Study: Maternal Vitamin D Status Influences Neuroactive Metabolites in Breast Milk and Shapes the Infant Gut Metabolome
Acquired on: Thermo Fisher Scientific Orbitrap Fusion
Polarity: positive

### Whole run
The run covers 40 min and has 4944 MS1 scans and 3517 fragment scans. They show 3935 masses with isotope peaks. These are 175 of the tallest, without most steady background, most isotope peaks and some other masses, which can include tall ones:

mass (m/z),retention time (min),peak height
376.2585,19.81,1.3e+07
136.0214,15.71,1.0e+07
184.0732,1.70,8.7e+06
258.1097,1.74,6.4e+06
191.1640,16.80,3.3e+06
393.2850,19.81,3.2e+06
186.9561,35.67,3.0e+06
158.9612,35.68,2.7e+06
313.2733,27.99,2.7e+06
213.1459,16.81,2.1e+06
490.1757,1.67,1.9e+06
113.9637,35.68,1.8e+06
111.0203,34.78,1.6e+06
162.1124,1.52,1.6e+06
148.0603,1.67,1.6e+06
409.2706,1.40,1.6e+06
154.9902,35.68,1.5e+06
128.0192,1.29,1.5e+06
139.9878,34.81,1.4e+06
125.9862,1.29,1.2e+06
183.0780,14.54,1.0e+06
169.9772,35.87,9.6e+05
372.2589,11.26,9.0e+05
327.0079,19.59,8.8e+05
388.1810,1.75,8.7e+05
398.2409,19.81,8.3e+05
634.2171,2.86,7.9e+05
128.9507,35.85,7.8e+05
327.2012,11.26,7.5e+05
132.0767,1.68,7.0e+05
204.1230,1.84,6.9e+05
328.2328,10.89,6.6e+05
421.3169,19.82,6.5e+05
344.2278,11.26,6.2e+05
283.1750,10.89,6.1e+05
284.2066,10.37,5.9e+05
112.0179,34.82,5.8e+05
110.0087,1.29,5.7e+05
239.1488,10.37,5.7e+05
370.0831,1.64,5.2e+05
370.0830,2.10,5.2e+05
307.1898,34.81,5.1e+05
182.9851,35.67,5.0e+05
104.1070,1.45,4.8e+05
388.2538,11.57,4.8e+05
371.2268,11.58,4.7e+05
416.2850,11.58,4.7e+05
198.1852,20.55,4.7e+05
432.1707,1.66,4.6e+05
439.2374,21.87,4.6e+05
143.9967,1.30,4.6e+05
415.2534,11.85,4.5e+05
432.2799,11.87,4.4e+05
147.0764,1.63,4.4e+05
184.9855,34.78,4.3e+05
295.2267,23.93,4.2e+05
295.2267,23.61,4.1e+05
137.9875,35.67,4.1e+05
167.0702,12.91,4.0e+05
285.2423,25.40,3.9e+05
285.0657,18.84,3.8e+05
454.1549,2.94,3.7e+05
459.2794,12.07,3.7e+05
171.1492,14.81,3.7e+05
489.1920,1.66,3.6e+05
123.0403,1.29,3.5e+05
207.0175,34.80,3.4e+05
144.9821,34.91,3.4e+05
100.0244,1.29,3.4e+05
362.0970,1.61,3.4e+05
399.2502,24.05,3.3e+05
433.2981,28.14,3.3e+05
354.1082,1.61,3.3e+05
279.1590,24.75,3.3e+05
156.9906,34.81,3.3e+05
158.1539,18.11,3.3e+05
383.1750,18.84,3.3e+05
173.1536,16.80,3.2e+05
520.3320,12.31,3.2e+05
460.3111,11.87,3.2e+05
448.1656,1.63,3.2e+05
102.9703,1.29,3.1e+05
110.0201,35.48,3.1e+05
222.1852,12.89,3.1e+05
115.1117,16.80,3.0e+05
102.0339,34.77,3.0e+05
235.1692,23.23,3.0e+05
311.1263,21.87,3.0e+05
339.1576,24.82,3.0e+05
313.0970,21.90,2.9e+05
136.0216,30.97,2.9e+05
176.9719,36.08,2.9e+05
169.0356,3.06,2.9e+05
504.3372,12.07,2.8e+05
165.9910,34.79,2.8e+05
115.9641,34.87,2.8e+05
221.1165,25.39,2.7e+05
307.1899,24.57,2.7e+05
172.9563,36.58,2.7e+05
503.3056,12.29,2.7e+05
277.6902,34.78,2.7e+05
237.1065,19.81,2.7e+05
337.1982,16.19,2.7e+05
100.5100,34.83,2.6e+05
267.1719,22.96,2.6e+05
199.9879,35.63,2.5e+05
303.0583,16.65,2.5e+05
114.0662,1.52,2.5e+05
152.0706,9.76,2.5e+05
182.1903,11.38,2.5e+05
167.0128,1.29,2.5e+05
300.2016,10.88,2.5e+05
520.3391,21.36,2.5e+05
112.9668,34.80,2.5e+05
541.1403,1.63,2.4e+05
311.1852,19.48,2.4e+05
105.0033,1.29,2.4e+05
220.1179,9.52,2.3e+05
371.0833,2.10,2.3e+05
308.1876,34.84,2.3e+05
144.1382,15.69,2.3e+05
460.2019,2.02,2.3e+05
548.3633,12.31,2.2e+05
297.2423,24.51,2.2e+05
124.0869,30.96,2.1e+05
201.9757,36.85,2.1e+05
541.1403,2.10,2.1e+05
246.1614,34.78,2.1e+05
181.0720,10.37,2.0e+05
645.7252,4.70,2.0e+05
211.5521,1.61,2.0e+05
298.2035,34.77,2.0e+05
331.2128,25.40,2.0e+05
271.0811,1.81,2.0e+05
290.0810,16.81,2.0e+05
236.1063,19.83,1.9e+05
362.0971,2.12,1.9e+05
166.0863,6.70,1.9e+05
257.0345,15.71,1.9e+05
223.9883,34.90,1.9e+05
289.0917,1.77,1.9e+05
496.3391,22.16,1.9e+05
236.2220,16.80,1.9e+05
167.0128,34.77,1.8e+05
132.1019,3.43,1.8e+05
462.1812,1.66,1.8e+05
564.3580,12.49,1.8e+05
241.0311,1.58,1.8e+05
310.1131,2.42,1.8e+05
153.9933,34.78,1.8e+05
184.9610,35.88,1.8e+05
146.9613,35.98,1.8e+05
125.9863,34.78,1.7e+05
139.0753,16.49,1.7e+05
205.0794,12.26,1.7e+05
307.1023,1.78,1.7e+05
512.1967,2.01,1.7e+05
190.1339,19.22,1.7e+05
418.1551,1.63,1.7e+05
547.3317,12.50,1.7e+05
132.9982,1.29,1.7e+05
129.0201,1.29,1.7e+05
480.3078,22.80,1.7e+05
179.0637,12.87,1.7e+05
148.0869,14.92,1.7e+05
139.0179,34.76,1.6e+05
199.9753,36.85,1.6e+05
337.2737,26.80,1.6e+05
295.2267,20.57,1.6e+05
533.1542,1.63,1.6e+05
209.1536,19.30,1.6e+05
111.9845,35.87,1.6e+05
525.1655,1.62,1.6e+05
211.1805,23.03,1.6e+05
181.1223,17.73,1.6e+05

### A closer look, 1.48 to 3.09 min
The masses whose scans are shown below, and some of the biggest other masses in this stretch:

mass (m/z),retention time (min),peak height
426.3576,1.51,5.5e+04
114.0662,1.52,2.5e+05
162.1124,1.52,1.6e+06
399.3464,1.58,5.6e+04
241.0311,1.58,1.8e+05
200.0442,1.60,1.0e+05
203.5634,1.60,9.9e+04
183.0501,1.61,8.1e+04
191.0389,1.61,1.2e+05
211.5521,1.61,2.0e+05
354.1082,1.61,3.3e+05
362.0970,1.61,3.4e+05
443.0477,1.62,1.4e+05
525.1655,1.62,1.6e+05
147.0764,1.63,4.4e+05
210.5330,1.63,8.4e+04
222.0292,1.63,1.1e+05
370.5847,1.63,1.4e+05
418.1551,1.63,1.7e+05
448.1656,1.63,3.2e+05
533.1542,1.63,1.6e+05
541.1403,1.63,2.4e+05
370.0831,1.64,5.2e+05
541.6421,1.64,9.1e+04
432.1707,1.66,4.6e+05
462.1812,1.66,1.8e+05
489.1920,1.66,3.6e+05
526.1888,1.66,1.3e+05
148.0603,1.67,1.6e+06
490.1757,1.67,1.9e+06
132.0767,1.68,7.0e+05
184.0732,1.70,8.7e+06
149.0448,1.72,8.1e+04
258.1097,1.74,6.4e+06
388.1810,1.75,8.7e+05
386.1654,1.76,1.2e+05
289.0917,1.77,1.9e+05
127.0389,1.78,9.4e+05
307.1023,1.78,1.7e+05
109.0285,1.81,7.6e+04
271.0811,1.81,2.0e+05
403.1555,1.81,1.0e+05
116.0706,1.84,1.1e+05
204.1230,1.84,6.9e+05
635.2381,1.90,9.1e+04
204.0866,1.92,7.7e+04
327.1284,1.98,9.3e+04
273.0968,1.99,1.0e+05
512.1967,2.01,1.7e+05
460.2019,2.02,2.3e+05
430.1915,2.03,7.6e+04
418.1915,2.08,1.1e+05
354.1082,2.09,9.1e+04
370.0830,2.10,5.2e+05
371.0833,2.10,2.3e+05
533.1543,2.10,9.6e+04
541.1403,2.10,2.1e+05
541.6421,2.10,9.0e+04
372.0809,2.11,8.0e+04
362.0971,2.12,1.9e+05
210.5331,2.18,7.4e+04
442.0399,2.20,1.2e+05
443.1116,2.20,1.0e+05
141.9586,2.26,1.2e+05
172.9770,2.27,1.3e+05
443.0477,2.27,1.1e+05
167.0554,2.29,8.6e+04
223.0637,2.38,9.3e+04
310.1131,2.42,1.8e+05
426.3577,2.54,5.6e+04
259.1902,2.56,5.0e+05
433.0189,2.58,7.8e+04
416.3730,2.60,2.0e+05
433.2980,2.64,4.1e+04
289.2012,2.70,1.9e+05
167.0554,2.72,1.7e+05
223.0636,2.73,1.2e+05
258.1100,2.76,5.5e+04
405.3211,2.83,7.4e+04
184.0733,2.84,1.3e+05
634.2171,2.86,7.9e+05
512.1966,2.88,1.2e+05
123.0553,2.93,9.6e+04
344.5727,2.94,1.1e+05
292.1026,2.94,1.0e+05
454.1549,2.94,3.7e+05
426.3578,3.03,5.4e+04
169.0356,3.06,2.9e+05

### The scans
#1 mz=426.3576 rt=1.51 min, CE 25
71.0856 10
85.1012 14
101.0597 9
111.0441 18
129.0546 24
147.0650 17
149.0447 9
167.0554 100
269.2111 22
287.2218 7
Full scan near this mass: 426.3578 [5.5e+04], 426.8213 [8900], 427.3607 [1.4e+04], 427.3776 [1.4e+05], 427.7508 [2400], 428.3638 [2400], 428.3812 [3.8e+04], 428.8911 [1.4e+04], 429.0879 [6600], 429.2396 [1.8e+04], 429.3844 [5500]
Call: Likely siloxane background ion. (p = 0.95)

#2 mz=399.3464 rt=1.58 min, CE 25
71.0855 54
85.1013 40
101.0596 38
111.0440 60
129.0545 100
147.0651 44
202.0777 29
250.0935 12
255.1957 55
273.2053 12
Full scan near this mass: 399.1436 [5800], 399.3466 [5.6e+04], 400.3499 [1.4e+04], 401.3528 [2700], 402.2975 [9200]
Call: Likely formula C24H46O4 ([M+H]+, ion C24H47O4+). (p = 0.99). Class: Fatty Acyls.
Chance of each structure for C24H46O4 [M+H]+: bis(7-methyloctyl) hexanedioate, CC(C)CCCCCCOC(=O)CCCCC(=O)OCCCCCCC(C)C (0.21); bis(3,5,5-trimethylhexyl) hexanedioate, CC(CCOC(=O)CCCCC(=O)OCCC(C)CC(C)(C)C)CC(C)(C)C (0.05); not listed (0.74)
Assigned peaks: 273.2053 C15H29O4+; 255.1957 C15H27O3+; 147.0651 C6H11O4+; 129.0545 C6H9O3+; 111.0440 C6H7O2+; 101.0596 C5H9O2+; 85.1013 C6H13+; 71.0855 C5H11+

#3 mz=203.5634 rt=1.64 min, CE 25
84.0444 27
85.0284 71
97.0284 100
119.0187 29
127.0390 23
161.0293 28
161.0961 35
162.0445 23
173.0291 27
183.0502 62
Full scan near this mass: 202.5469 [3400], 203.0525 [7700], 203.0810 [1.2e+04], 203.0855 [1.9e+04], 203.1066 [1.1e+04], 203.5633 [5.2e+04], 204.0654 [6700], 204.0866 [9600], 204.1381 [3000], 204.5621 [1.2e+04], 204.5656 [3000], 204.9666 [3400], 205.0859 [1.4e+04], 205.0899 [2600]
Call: Not annotated. The spectrum may be mixed.

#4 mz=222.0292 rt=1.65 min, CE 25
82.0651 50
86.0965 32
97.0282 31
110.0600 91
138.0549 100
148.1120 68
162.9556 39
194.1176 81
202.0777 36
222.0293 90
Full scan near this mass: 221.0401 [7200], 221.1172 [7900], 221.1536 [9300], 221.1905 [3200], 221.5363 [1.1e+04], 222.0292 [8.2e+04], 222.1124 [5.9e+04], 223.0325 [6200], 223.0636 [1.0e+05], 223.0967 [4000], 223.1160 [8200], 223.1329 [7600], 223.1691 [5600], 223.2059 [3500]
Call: The ion is C5H14KNO4P+. This ion alone may not settle the call. Much of the strong signal is not assigned to this ion.

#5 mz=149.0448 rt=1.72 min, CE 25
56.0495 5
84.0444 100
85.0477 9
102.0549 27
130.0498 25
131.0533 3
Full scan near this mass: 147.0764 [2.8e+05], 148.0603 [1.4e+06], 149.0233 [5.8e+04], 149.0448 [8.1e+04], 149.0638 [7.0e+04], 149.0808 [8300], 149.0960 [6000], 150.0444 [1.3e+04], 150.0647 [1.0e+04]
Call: Low-mass fragments fit 84.0444 C4H6NO+. Often a marker: 84.0444 (glutamate or glutamine fragment); isomers are possible. The spectrum may be mixed.

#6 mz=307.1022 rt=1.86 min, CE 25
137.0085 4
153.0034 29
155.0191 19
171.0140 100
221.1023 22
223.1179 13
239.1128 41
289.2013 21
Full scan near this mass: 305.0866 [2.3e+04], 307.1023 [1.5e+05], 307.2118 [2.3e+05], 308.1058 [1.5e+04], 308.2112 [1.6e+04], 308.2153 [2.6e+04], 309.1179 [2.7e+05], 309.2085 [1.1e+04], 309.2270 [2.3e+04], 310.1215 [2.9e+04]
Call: The ion is C12H19O9+. This ion alone may not settle the call. (p = 0.92).
Assigned peaks: 223.1179 C9H19O6+ (loss of C3O3); 221.1023 C9H17O6+ (loss of C3H2O3)

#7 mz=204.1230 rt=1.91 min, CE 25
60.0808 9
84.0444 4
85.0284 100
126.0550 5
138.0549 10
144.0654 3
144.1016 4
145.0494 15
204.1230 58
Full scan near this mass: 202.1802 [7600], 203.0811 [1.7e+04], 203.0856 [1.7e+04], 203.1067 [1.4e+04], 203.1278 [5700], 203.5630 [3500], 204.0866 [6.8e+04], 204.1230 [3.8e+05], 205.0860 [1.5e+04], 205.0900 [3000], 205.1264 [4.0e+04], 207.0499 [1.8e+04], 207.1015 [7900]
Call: The ion is C9H18NO4+. (p = 1.00). Class: Fatty Acyls.
Assigned peaks: 204.1230 precursor; 145.0494 C6H9O4+ (loss of C3H9N); 144.1016 C7H14NO2+ (loss of C2H4O2); 138.0549 C7H8NO2+; 126.0550 C6H8NO2+; 85.0284 C4H5O2+; 60.0808 C3H10N+

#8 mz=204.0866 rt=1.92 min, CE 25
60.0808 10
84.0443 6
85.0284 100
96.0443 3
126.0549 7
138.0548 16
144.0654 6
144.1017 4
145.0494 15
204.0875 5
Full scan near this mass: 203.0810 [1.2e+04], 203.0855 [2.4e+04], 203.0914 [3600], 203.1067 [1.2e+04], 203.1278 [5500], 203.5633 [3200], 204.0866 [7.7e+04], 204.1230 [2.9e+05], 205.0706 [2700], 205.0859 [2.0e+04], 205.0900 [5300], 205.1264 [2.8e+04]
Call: The ion is C8H14NO5+. (p = 0.99).
Chance of each structure for C8H13NO5 [M+H]+: CC1=NC2C(O1)OC(CO)C(O)C2O (0.05); N2-Acetyl-aminoadipate, CC(=O)NC(CCCC(=O)O)C(=O)O (0.04); CC(=O)NC1C2OCC(O2)C(O)C1O (0.04); not listed (0.87)
Assigned peaks: 204.0875 precursor; 145.0494 C6H9O4+ (loss of C2H5NO); 144.0654 C6H10NO3+ (loss of C2H4O2); 138.0548 C7H8NO2+; 126.0549 C6H8NO2+ (loss of C2H6O3); 85.0284 C4H5O2+; 84.0443 C4H6NO+; 60.0808 C3H10N+

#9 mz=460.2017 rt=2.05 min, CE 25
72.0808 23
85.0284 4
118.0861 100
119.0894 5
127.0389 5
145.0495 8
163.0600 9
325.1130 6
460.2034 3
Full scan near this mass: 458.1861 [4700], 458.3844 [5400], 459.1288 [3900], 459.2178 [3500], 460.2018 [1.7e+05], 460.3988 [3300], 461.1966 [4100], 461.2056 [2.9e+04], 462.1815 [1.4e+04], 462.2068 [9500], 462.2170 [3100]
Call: Formula only (level 4): ion C17H34NO13+; adduct uncertain.
Assigned peaks: 460.2034 precursor; 325.1130 C12H21O10+; 163.0600 C6H11O5+; 145.0495 C6H9O4+; 127.0389 C6H7O3+; 85.0284 C4H5O2+

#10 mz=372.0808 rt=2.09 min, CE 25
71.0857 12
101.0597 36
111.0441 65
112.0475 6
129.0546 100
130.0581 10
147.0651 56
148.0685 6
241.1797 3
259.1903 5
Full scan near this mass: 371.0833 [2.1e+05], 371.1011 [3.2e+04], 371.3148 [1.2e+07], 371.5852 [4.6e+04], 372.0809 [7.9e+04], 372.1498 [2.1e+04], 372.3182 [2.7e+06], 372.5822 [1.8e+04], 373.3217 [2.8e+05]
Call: Low-mass fragments fit 129.0546 C6H9O3+, 111.0441 C6H7O2+, 101.0597 C5H9O2+, 71.0857 C5H11+. The spectrum may be mixed.

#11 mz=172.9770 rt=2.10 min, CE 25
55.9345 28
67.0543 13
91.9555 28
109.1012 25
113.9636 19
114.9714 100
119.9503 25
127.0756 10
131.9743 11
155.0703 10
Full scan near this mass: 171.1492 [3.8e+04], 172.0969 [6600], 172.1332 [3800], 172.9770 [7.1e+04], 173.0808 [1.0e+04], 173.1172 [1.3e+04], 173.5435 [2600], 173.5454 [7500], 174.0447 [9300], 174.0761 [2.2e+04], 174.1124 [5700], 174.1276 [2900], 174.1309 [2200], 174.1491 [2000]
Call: Likely inorganic or metal-containing ion. (p = 0.80)

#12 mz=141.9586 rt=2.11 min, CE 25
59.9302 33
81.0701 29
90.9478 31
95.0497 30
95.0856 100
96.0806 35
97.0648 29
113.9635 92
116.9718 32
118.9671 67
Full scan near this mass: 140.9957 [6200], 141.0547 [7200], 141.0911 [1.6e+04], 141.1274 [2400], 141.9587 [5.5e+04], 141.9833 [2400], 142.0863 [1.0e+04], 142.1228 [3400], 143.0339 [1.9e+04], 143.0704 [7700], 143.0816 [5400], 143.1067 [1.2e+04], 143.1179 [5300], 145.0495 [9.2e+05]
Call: Neutral losses: CO to 113.9635.

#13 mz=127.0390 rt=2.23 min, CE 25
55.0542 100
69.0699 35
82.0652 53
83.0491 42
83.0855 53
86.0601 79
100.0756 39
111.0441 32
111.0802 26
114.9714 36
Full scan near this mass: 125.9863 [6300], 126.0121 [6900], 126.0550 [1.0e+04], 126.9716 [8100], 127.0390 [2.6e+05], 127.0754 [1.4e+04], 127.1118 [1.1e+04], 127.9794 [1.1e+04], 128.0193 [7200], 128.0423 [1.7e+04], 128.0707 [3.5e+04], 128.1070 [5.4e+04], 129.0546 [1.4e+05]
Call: Best ion formula, uncertain: C6H7O3+. Much of the strong signal is not assigned to this ion.

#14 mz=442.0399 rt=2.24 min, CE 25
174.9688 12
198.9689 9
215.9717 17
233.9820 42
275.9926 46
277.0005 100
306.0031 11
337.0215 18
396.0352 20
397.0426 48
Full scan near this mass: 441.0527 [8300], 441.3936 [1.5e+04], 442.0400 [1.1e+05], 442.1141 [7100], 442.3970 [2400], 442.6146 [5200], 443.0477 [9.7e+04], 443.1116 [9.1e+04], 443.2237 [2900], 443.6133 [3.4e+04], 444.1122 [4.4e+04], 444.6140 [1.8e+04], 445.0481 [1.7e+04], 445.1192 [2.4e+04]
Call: Neutral losses: CH2O2 to 396.0352. Formula candidates: C12H16N3O13S+, score 0.41; C12H18N3O11P2+, score 0.09.

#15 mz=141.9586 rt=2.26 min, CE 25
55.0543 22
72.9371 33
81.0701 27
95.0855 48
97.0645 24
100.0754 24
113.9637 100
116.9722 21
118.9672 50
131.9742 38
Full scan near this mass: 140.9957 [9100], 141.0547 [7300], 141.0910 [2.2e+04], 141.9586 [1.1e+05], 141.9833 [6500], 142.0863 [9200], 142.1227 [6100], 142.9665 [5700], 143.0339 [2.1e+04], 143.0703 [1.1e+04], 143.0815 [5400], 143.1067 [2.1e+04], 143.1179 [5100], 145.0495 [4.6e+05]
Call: Likely inorganic or metal-containing ion. (p = 0.80)

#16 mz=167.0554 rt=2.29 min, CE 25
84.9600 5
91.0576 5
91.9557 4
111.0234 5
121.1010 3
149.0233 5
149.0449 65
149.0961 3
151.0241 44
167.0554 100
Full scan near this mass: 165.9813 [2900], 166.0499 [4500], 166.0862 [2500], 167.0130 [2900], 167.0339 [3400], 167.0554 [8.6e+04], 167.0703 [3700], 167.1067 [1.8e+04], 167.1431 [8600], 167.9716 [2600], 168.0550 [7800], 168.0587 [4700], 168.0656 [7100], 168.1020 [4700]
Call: Likely siloxane background ion. (p = 0.95)

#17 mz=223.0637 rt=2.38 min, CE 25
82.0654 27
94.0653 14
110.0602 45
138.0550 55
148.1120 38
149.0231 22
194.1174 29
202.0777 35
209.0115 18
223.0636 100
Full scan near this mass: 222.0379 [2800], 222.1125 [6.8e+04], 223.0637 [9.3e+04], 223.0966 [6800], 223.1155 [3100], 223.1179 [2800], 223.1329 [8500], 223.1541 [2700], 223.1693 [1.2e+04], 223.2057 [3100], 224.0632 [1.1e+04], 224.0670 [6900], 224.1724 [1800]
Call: Low-mass fragments fit 110.0602 C6H8NO+, 94.0653 C6H8N+, 82.0654 C5H8N+.

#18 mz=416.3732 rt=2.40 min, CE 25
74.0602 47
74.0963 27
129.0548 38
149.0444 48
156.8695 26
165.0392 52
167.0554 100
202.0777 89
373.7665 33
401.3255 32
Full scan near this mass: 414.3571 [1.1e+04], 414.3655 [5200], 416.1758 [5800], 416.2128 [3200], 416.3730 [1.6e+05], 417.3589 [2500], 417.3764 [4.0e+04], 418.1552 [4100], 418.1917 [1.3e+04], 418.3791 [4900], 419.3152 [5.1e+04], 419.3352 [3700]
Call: Best ion formula, uncertain: C24H50NO4+. A better scan would help confirm this. Much of the strong signal is not assigned to this ion.

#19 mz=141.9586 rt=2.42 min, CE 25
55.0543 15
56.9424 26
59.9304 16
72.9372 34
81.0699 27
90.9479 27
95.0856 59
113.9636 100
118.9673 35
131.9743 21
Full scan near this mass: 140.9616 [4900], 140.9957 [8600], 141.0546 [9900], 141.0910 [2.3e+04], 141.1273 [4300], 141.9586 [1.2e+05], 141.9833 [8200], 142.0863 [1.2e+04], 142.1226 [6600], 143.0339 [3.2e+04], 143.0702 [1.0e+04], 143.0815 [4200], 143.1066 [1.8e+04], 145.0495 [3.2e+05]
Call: Likely inorganic or metal-containing ion. (p = 0.80)

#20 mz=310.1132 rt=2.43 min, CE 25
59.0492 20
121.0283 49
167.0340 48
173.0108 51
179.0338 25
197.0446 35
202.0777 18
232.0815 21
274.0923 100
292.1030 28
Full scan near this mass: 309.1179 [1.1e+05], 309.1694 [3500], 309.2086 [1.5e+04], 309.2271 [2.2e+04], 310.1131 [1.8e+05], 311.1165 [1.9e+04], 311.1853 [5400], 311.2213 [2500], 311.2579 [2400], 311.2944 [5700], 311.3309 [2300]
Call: Likely formula C11H19NO9 ([M+H]+, ion C11H20NO9+). (p = 0.99).
Chance of each structure for C11H19NO9 [M+H]+: N-acetylneuraminate, CC(=O)NC1C(O)CC(O)(C(=O)O)OC1C(O)C(O)CO (0.07); Aceneuramic acid, CC(=O)NC(C(O)CC(=O)C(=O)O)C(O)C(O)C(O)CO (0.05); not listed (0.88)
Assigned peaks: 292.1030 C11H18NO8+ (loss of H2O); 274.0923 C11H16NO7+ (loss of 2 H2O); 232.0815 C9H14NO6+ (loss of C2H6O3); 197.0446 C9H9O5+; 179.0338 C9H7O4+; 167.0340 C8H7O4+; 121.0283 C7H5O2+; 59.0492 C3H7O+

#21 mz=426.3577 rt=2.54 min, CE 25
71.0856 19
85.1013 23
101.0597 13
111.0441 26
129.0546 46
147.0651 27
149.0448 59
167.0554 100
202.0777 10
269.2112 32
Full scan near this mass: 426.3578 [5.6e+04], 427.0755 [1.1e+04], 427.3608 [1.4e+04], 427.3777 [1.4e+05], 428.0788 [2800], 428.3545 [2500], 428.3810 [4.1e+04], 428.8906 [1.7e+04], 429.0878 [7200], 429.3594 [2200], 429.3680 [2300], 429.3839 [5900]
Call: Likely siloxane background ion. (p = 0.95)

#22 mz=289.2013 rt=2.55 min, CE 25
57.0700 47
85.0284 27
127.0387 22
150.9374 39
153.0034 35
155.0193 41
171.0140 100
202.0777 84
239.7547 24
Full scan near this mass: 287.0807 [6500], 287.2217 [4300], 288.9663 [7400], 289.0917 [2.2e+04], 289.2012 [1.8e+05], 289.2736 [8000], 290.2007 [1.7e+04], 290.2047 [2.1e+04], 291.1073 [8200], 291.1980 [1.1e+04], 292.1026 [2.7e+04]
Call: Low-mass fragments fit 85.0284 C4H5O2+, 57.0700 C4H9+.

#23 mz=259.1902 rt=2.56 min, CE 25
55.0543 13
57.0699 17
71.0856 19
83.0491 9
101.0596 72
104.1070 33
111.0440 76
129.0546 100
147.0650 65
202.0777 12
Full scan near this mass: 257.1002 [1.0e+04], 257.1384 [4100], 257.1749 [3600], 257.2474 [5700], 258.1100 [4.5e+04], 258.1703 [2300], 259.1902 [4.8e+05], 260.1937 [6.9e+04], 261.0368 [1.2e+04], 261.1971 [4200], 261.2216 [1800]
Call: Likely Mono(2-ethylhexyl) adipate, CCCCC(CC)COC(=O)CCCCC(=O)O or a close isomer (C14H26O4, [M+H]+). (p = 0.82). Class: Fatty Acyls.
Chance of each structure for C14H26O4 [M+H]+: Mono(2-ethylhexyl) adipate, CCCCC(CC)COC(=O)CCCCC(=O)O (0.20); Diisobutyl adipate, CC(C)COC(=O)CCCCC(=O)OCC(C)C (0.04); not listed (0.76)
Assigned peaks: 147.0650 C6H11O4+; 129.0546 C6H9O3+; 111.0440 C6H7O2+; 101.0596 C5H9O2+; 83.0491 C5H7O+; 71.0856 C5H11+; 57.0699 C4H9+; 55.0543 C4H7+

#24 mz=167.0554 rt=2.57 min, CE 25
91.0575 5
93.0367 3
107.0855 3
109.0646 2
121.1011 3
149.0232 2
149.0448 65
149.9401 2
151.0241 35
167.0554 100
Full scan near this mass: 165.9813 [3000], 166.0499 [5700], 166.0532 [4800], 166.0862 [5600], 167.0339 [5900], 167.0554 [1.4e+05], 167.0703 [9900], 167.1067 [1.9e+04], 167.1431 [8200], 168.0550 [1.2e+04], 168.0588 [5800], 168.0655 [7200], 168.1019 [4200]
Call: Likely siloxane background ion. (p = 0.95)

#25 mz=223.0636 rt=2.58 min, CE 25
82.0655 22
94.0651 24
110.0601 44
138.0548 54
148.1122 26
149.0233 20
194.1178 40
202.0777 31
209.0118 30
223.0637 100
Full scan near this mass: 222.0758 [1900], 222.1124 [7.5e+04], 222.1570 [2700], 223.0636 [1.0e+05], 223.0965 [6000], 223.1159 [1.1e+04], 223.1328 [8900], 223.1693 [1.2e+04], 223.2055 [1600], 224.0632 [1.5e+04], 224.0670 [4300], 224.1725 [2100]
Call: Low-mass fragments fit 110.0601 C6H8NO+, 94.0651 C6H8N+, 82.0655 C5H8N+.

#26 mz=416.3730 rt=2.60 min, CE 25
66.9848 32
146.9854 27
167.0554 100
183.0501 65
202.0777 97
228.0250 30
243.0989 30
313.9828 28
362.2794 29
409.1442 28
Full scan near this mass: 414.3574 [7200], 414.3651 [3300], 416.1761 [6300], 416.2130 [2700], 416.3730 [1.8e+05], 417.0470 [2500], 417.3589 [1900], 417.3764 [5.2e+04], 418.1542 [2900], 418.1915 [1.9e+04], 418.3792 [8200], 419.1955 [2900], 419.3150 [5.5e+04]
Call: Best ion formula, uncertain: C24H50NO4+. A better scan would help confirm this. Much of the strong signal is not assigned to this ion.

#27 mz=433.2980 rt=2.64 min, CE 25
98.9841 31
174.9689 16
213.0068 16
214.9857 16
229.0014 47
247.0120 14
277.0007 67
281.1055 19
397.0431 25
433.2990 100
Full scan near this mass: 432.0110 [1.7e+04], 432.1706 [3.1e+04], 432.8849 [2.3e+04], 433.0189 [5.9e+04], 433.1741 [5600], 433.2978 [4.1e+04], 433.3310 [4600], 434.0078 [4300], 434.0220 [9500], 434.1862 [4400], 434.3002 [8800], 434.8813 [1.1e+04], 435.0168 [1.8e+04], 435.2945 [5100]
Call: No annotation. The spectrum may be mixed.

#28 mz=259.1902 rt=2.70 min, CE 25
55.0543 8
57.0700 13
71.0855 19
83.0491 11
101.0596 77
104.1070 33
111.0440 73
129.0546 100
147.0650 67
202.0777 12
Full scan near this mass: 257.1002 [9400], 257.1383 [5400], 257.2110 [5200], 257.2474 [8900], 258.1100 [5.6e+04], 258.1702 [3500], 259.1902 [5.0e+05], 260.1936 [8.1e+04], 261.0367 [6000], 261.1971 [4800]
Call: Likely Mono(2-ethylhexyl) adipate, CCCCC(CC)COC(=O)CCCCC(=O)O or a close isomer (C14H26O4, [M+H]+). (p = 0.82). Class: Fatty Acyls.
Chance of each structure for C14H26O4 [M+H]+: Mono(2-ethylhexyl) adipate, CCCCC(CC)COC(=O)CCCCC(=O)O (0.20); Diisobutyl adipate, CC(C)COC(=O)CCCCC(=O)OCC(C)C (0.04); not listed (0.76)
Assigned peaks: 147.0650 C6H11O4+; 129.0546 C6H9O3+; 111.0440 C6H7O2+; 101.0596 C5H9O2+; 83.0491 C5H7O+; 71.0855 C5H11+; 57.0700 C4H9+; 55.0543 C4H7+

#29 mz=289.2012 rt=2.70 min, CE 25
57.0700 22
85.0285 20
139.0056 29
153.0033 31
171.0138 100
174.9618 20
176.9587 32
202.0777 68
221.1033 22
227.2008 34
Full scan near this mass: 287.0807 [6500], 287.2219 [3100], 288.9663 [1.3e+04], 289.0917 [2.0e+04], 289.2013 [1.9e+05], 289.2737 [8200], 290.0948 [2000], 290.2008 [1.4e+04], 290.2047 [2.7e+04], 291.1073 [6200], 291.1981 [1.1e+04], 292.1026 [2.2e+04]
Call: Low-mass fragments fit 85.0285 C4H5O2+, 57.0700 C4H9+.

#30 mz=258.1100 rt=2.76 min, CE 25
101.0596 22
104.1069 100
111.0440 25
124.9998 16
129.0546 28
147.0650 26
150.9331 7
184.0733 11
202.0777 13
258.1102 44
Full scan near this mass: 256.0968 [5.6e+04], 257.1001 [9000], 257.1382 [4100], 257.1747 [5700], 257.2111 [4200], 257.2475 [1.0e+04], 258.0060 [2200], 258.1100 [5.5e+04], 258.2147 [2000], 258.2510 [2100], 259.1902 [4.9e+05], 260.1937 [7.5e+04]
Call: The ion is C8H21NO6P+. (p = 0.99). Class: Glycerophospholipids.
Assigned peaks: 258.1102 precursor; 184.0733 C5H15NO4P+ (loss of C3H6O2); 129.0546 C6H9O3+; 124.9998 C2H6O4P+; 111.0440 C6H7O2+; 104.1069 C5H14NO+; 101.0596 C5H9O2+

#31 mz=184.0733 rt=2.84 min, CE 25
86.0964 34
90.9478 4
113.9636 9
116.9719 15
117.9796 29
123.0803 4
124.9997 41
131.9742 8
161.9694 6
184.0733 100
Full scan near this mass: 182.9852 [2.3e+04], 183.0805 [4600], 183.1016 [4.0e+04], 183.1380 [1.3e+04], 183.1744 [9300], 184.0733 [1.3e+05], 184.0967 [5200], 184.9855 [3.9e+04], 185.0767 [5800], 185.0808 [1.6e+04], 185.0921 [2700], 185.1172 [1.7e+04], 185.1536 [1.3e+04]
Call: The ion is C5H15NO4P+. (p = 0.99).
Assigned peaks: 184.0733 precursor; 124.9997 C2H6O4P+ (loss of C3H9N); 86.0964 C5H12N+ (loss of H3PO4)

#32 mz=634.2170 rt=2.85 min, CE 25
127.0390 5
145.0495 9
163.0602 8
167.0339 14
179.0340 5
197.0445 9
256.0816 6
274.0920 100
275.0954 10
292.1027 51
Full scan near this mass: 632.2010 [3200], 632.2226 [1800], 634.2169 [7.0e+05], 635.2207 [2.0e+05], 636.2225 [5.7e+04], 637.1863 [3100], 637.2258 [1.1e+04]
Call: [M+H]+ of C23H39NO19: Glycan 3'-Sialyllactose, CC(=O)NC1C(O)CC(OC2C(O)C(CO)OC(OC3C(CO)OC(O)C(O)C3O)C2O)(C(=O)O)OC1C(O)C(O)CO, or an isomer much like it. (p = 1.00).
Chance of each structure for C23H39NO19 [M+H]+: Glycan 3'-Sialyllactose, CC(=O)NC1C(O)CC(OC2C(O)C(CO)OC(OC3C(CO)OC(O)C(O)C3O)C2O)(C(=O)O)OC1C(O)C(O)CO (0.15); 3'-Sialyllactose, CC(=O)NC1C(O)CC(OC2C(O)C(CO)OC(OC(C(O)CO)C(O)C(O)C=O)C2O)(C(=O)O)OC1C(O)C(O)CO (0.07); Glycan 6'-Sialyllactose, CC(=O)NC1C(O)CC(OCC2OC(OC3C(CO)OC(O)C(O)C3O)C(O)C(O)C2O)(C(=O)O)OC1C(O)C(O)CO (0.06); CC(=O)NC1C(O)CC(OC2C(O)C(CO)OC(OC3C(O)C(O)OC(CO)C3O)C2O)(C(=O)O)OC1C(O)C(O)CO (0.03); CC(=O)NC1C(O)CC(OCC2OC(OC(C(O)CO)C(O)C(O)C=O)C(O)C(O)C2O)(C(=O)O)OC1C(O)C(O)CO (0.03); not listed (0.66)
Assigned peaks: 292.1027 C11H18NO8+; 274.0920 C11H16NO7+; 256.0816 C11H14NO6+; 197.0445 C9H9O5+; 179.0340 C9H7O4+; 167.0339 C8H7O4+; 163.0602 C6H11O5+; 145.0495 C6H9O4+; 127.0390 C6H7O3+

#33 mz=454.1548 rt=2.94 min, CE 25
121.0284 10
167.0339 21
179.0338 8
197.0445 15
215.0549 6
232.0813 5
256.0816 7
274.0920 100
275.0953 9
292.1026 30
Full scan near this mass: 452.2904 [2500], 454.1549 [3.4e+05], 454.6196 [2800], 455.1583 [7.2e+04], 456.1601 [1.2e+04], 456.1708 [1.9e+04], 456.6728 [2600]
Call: The ion is C17H28NO13+. (p = 0.92). Class: Organooxygen compounds.
Assigned peaks: 292.1026 C11H18NO8+; 274.0920 C11H16NO7+; 256.0816 C11H14NO6+; 232.0813 C9H14NO6+; 215.0549 C9H11O6+; 197.0445 C9H9O5+; 179.0338 C9H7O4+; 167.0339 C8H7O4+; 121.0284 C7H5O2+

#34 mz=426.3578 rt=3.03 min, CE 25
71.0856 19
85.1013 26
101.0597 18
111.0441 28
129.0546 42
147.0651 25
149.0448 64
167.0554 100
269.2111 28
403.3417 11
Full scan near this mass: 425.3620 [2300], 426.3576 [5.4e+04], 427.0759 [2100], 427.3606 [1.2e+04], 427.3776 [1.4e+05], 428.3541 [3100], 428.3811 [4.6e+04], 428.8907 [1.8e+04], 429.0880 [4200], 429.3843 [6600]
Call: Likely siloxane background ion. (p = 0.95)

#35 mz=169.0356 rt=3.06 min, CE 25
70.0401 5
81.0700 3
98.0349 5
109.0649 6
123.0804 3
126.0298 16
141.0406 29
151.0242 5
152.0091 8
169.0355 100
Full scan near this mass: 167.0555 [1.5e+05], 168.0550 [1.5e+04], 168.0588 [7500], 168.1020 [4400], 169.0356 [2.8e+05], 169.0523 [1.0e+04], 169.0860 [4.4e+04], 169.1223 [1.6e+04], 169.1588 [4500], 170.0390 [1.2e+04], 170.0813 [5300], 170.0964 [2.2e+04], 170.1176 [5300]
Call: Level 3: C5H4N4O3 | [M+H]+ | Uric acid or isomer | O=c1[nH]c(=O)c2[nH]c(=O)[nH]c2[nH]1. Belongs to Organoheterocyclic compounds / Imidazopyrimidines.
Assigned peaks: 169.0355 precursor; 151.0242 C5H3N4O2+ (loss of H2O); 141.0406 C4H5N4O2+ (loss of CO); 126.0298 C4H4N3O2+ (loss of HNCO); 98.0349 C3H4N3O+ (loss of C2HNO2)

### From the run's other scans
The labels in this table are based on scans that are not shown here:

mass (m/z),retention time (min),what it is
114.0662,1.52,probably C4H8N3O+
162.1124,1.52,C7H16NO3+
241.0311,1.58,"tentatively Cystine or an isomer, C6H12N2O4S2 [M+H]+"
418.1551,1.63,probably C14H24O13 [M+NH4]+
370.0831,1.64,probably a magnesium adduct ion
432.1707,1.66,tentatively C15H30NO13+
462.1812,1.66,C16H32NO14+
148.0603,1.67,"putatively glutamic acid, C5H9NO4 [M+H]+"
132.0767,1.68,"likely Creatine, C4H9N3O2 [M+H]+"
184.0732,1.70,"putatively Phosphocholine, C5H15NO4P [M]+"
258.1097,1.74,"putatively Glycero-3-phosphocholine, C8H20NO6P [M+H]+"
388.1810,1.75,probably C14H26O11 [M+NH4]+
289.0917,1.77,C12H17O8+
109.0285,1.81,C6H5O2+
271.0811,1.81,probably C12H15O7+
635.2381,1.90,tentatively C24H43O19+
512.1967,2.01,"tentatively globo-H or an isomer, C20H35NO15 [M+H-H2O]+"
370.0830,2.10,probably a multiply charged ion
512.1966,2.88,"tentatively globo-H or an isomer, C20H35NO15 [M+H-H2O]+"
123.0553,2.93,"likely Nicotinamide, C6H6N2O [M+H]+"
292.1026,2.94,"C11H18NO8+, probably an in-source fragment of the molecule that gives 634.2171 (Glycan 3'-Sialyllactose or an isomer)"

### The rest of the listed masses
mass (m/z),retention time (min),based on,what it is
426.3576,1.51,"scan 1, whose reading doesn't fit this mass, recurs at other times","unassigned (perhaps background, or a peak's tail)"
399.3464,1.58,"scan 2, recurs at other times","probably C24H46O4 [M+H]+ (perhaps background, or a peak's tail)"
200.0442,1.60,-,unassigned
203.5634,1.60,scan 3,unassigned
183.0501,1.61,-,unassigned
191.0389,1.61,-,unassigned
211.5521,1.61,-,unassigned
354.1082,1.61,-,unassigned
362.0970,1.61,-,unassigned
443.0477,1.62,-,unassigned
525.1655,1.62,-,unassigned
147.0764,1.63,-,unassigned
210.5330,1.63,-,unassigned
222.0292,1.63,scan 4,probably C5H14KNO4P+ (the spectrum may be mixed)
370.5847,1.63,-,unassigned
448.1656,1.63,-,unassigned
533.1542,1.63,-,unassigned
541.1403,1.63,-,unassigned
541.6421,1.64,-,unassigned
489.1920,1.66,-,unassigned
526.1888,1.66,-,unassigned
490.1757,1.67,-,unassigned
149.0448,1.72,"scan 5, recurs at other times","unassigned (perhaps background, or a peak's tail)"
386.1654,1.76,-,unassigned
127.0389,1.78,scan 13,tentatively C6H7O3+ (the spectrum may be mixed)
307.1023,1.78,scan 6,probably C12H19O9+
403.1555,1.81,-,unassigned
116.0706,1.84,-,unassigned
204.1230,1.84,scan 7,C9H18NO4+
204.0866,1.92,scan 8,C8H14NO5+
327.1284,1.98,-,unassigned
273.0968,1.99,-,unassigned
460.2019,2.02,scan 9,C17H34NO13+
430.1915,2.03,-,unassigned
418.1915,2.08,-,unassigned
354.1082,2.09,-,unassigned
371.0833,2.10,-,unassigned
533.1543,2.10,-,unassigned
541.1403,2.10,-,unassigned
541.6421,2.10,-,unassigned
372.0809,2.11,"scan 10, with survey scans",probably an isotope peak of 371.0833
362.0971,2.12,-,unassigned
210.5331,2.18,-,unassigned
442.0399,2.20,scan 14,unassigned
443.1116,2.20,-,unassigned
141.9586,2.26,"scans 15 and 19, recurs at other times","probably an inorganic or metal-containing ion (perhaps background, or a peak's tail)"
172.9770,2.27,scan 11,probably an inorganic or metal-containing ion
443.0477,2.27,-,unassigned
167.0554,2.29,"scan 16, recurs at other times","probably a siloxane background ion (perhaps background, or a peak's tail)"
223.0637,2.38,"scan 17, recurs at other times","unassigned (perhaps background, or a peak's tail)"
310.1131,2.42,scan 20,probably C11H19NO9 [M+H]+
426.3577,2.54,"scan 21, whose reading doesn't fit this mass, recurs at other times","unassigned (perhaps background, or a peak's tail)"
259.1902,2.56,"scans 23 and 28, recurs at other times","likely Mono(2-ethylhexyl) adipate or an isomer, C14H26O4 [M+H]+, usually a lab contaminant (perhaps background, or a peak's tail)"
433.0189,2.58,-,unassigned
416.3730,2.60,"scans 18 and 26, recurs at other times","tentatively C24H50NO4+ (the spectrum may be mixed) (perhaps background, or a peak's tail)"
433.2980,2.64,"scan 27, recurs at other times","unassigned (perhaps background, or a peak's tail)"
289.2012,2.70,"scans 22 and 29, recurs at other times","unassigned (perhaps background, or a peak's tail)"
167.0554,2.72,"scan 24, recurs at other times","probably a siloxane background ion (perhaps background, or a peak's tail)"
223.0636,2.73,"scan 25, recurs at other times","unassigned (perhaps background, or a peak's tail)"
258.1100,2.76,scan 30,C8H21NO6P+
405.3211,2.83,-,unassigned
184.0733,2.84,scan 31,C5H15NO4P+
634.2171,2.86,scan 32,"Glycan 3'-Sialyllactose or an isomer, C23H39NO19 [M+H]+"
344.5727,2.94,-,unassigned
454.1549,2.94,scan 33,C17H28NO13+
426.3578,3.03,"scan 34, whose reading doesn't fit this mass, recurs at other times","unassigned (perhaps background, or a peak's tail)"
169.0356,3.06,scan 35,"tentatively Uric acid or an isomer, C5H4N4O3 [M+H]+"

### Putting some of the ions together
- At 2.86 min, 2 masses probably come from one molecule, Glycan 3'-Sialyllactose or an isomer (C23H39NO19): 634.2171 [M+H]+ and 292.1026 fragment.